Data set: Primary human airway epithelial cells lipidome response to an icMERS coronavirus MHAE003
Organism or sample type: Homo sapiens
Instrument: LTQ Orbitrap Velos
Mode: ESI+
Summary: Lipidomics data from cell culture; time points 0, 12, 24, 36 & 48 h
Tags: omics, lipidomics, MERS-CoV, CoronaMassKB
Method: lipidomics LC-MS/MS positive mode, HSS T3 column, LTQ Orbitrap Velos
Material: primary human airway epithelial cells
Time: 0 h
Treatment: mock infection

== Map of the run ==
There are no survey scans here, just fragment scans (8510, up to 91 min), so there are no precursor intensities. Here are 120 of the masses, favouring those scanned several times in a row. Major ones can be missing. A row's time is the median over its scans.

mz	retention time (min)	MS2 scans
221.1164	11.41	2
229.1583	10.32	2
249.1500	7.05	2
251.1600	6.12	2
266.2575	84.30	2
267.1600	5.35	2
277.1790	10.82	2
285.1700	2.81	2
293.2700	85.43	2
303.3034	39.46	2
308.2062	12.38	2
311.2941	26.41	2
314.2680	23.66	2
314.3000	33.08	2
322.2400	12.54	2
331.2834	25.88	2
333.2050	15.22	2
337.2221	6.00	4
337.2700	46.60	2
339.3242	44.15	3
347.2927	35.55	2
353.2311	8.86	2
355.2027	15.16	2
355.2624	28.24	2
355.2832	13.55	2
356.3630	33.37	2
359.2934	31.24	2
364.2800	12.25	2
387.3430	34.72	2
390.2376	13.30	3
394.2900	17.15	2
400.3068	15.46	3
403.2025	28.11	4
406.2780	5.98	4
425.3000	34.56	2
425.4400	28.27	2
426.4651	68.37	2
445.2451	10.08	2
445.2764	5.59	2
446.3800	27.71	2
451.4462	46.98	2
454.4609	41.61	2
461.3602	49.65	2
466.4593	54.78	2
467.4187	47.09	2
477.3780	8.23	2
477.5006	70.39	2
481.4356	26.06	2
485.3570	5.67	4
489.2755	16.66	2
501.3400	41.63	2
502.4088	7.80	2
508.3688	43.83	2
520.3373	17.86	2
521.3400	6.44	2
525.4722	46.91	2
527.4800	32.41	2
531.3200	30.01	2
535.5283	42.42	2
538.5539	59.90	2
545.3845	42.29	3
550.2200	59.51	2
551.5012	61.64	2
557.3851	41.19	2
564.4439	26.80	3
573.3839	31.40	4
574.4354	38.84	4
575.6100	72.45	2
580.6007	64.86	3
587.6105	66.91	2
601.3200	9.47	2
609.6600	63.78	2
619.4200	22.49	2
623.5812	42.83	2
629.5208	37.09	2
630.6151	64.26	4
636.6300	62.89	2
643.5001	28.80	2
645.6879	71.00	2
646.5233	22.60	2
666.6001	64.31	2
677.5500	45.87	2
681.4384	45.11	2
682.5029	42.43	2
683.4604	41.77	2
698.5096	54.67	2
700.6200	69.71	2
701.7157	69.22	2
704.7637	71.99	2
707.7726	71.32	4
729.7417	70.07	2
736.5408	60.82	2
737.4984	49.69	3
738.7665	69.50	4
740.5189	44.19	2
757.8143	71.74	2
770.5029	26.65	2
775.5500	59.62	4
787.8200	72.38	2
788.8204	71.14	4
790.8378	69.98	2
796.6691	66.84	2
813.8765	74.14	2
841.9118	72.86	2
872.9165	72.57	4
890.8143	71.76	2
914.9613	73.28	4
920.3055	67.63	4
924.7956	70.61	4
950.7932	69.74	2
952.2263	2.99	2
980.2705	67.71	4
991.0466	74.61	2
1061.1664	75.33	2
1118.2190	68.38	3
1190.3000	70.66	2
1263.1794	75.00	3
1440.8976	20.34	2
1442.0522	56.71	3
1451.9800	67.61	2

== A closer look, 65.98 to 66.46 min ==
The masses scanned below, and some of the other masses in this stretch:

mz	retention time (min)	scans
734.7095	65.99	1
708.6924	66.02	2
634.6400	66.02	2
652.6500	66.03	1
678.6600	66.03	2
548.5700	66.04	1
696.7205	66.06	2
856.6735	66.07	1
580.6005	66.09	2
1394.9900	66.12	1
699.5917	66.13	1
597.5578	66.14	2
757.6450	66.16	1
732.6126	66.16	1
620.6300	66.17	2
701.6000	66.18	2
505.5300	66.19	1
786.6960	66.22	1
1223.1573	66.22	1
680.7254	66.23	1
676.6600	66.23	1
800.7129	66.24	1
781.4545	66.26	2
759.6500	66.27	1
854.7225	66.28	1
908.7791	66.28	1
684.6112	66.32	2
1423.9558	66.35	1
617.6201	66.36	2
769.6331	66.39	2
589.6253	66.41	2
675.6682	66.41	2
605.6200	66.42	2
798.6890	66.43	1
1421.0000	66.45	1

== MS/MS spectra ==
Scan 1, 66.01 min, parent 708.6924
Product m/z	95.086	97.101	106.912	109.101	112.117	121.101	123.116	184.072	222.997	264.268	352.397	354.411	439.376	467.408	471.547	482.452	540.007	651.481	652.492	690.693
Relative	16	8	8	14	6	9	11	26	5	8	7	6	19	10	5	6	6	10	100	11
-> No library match. No formula scored well. By mass alone: 123.116 C9H15+, 121.101 C9H13+, 109.101 C8H13+, 97.101 C7H13+, 95.086 C7H11+.

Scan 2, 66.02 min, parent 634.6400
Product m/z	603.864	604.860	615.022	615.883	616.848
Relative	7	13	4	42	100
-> Best ion formula, uncertain: C42H82NO2+. What was isolated is the M+2 isotope of that ion.

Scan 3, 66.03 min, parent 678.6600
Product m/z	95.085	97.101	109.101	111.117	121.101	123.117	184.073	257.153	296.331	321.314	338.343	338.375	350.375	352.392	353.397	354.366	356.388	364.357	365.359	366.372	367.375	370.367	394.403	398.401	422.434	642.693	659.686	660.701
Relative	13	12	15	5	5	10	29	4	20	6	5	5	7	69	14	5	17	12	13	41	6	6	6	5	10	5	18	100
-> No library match. No formula scored well. By mass alone: 123.117 C9H15+, 121.101 C9H13+, 109.101 C8H13+, 97.101 C7H13+, 95.085 C7H11+.

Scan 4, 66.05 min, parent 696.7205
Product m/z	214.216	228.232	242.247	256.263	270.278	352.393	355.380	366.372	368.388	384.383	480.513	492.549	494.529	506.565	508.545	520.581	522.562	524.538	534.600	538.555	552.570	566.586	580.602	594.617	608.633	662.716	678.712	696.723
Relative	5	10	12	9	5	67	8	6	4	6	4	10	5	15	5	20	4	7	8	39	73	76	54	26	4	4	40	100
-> Reads as inorganic or metal-containing ion. Estimated probability 0.80.

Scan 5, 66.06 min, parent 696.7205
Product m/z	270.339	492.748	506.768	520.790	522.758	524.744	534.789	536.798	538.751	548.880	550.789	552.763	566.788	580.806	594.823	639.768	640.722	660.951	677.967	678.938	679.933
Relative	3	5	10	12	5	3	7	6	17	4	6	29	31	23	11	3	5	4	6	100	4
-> Reads as inorganic or metal-containing ion. This scan alone may not settle the call. Estimated probability 0.78.

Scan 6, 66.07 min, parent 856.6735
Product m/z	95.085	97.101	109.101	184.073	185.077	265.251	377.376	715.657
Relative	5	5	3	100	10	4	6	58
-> Ion formula C49H95NO8P+; adduct and structure open. Estimated probability 0.99.
Peak assignments:
  95.085 = C7H11+
  97.101 = C7H13+
  184.073 = C5H15NO4P+
  265.251 = C18H33O+
  377.376 = C26H49O+
  715.657 = C47H87O4+ (C2H8NO4P lost)

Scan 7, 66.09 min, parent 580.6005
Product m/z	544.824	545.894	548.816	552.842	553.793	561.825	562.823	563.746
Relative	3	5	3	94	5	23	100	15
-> Ion formula C38H78NO2+; adduct and structure open. This scan alone may not settle the call.

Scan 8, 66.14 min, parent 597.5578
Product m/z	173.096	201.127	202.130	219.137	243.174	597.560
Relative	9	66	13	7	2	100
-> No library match. Candidate ion formulas, none certain: C41H73O2+, score 0.75. If right, neutral C41H72O2, [M+H]+. If C41H73O2+: fragments: 219.137 C14H19O2+, 201.127 C14H17O+, 173.096 C12H13O+.

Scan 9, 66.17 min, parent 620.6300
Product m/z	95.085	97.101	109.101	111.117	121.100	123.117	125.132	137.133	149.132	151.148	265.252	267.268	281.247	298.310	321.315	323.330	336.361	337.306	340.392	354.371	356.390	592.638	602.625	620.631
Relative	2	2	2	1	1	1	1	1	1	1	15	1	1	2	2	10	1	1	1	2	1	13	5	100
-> Reads as inorganic or metal-containing ion. This scan alone may not settle the call. Estimated probability 0.78.

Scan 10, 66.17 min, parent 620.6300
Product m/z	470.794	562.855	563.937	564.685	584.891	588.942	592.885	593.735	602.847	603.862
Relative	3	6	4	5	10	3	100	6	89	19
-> Reads as inorganic or metal-containing ion. This scan alone may not settle the call. Estimated probability 0.78.

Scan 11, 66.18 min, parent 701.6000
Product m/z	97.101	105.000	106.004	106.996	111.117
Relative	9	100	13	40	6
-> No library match. No formula scored well. By mass alone: 111.117 C8H15+, 97.101 C7H13+.

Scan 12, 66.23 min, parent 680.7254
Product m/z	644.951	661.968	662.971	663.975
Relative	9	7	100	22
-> Reads as inorganic or metal-containing ion. Estimated probability 0.80.

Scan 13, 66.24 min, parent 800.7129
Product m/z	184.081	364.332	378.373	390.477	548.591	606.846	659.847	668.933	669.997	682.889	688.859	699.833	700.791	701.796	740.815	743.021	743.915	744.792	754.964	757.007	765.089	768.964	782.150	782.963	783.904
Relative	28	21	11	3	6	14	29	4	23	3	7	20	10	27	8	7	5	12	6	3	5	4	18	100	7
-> Best ion formula, uncertain: C51H94NO5+. This scan alone may not settle the call. Some main peaks are unassigned, so the spectrum may be mixed.

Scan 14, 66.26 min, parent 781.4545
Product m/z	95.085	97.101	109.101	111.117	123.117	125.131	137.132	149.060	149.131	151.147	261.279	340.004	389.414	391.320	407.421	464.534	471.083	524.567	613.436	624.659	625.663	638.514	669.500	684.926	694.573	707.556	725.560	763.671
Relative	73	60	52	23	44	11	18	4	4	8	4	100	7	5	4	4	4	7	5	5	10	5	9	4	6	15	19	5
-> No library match. No formula scored well. By mass alone: 151.147 C11H19+, 137.132 C10H17+, 125.131 C9H17+, 123.117 C9H15+, 111.117 C8H15+, 109.101 C8H13+, 97.101 C7H13+, 95.085 C7H11+.

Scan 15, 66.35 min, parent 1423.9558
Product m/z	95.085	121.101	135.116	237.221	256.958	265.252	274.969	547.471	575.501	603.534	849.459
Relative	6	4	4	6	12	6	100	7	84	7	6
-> Tentatively the lipid CL 68:4 (C77H142O17P2, [M+Na]+). Estimated probability 0.53.
Peak assignments:
  95.085 = C7H11+
  237.221 = C16H29O+
  256.958 = C3H8NaO8P2+
  265.252 = C18H33O+
  274.969 = C3H10NaO9P2+

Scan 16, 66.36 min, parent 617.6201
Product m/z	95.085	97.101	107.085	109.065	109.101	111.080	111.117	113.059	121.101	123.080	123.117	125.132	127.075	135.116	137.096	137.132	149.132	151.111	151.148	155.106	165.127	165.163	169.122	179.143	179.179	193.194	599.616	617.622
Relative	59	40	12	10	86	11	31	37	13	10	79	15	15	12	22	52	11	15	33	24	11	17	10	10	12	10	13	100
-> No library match. Candidate ion formulas, none certain: C42H81O2+, score 0.76. If C42H81O2+: fragments: 193.194 C14H25+, 179.179 C13H23+, 179.143 C12H19O+, 169.122 C10H17O2+, 165.163 C12H21+, 165.127 C11H17O+, 155.106 C9H15O2+, 151.148 C11H19+, 151.111 C10H15O+, 149.132 C11H17+, 137.132 C10H17+, 137.096 C9H13O+, 135.116 C10H15+, 127.075 C7H11O2+, 125.132 C9H17+, 123.117 C9H15+, 123.080 C8H11O+, 121.101 C9H13+, 113.059 C6H9O2+, 111.117 C8H15+, 111.080 C7H11O+, 109.101 C8H13+, 109.065 C7H9O+, 107.085 C8H11+, 97.101 C7H13+, 95.085 C7H11+.

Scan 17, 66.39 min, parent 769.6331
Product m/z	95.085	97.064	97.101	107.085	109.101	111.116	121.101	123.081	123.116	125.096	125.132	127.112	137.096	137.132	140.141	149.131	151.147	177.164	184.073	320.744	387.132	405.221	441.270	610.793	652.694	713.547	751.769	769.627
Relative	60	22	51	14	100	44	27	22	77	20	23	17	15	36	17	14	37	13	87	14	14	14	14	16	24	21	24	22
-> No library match. No formula scored well. By mass alone: 151.147 C11H19+, 137.132 C10H17+, 125.132 C9H17+, 123.116 C9H15+, 123.081 C8H11O+, 121.101 C9H13+, 111.116 C8H15+, 109.101 C8H13+, 107.085 C8H11+, 97.101 C7H13+, 95.085 C7H11+.

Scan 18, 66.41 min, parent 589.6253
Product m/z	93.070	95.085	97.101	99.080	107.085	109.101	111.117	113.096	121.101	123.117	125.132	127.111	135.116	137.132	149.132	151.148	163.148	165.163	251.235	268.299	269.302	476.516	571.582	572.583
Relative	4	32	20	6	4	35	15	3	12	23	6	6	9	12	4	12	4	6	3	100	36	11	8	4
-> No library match. No formula scored well. By mass alone: 165.163 C12H21+, 151.148 C11H19+, 137.132 C10H17+, 135.116 C10H15+, 125.132 C9H17+, 123.117 C9H15+, 121.101 C9H13+, 111.117 C8H15+, 109.101 C8H13+, 97.101 C7H13+, 95.085 C7H11+.

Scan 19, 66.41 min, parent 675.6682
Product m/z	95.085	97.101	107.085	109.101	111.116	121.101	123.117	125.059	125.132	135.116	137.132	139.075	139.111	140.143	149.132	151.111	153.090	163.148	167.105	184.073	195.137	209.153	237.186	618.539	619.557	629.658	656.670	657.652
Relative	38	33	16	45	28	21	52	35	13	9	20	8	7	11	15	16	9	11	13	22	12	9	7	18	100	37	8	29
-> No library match. No formula scored well. By mass alone: 163.148 C12H19+, 149.132 C11H17+, 140.143 C9H18N+, 137.132 C10H17+, 135.116 C10H15+, 125.132 C9H17+, 123.117 C9H15+, 121.101 C9H13+, 111.116 C8H15+, 109.101 C8H13+, 107.085 C8H11+, 97.101 C7H13+, 95.085 C7H11+.

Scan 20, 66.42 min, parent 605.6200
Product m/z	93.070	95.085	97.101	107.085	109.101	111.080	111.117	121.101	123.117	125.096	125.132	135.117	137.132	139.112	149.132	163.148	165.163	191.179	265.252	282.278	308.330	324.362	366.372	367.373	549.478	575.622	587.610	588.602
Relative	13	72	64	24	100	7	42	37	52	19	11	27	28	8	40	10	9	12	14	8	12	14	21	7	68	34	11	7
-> Best ion formula, uncertain: C41H81O2+. This scan alone may not settle the call. Estimated probability 0.73.
Peak assignments:
  93.070 = C7H9+
  95.085 = C7H11+
  97.101 = C7H13+
  107.085 = C8H11+
  109.101 = C8H13+
  111.080 = C7H11O+
  111.117 = C8H15+
  121.101 = C9H13+
  123.117 = C9H15+
  125.096 = C8H13O+
  125.132 = C9H17+
  135.117 = C10H15+
  137.132 = C10H17+
  139.112 = C9H15O+
  149.132 = C11H17+
  163.148 = C12H19+
  165.163 = C12H21+
  191.179 = C14H23+
  265.252 = C18H33O+
  587.610 = C41H79O+ (H2O lost)

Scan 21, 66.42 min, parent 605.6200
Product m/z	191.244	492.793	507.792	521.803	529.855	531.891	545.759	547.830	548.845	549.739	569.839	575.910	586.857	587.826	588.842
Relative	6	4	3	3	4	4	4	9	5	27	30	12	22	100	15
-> Best ion formula, uncertain: C41H81O2+. This scan alone may not settle the call.

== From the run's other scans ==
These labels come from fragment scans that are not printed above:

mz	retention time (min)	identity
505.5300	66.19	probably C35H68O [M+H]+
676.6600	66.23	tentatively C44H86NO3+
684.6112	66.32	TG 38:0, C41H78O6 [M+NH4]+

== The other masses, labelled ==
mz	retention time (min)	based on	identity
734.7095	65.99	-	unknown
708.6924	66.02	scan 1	unknown
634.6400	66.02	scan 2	perhaps an isotope peak of C42H82NO2+
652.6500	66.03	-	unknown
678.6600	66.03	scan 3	unknown
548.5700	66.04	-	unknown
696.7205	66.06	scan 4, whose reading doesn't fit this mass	unknown
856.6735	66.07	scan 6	C49H95NO8P+
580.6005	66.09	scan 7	probably C38H78NO2+
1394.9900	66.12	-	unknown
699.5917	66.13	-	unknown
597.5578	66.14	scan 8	unknown
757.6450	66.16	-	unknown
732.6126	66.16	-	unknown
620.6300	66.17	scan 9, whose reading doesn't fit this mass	unknown
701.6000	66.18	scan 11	unknown
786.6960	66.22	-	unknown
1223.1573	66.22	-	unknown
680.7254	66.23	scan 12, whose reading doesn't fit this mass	unknown
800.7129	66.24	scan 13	tentatively C51H94NO5+ (the spectrum may be mixed)
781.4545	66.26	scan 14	unknown
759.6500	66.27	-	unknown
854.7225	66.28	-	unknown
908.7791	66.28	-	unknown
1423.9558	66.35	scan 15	tentatively CL 68:4, C77H142O17P2 [M+Na]+
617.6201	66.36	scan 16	unknown
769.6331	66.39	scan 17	unknown
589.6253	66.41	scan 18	unknown
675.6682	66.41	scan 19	unknown
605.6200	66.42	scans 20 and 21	tentatively C41H81O2+
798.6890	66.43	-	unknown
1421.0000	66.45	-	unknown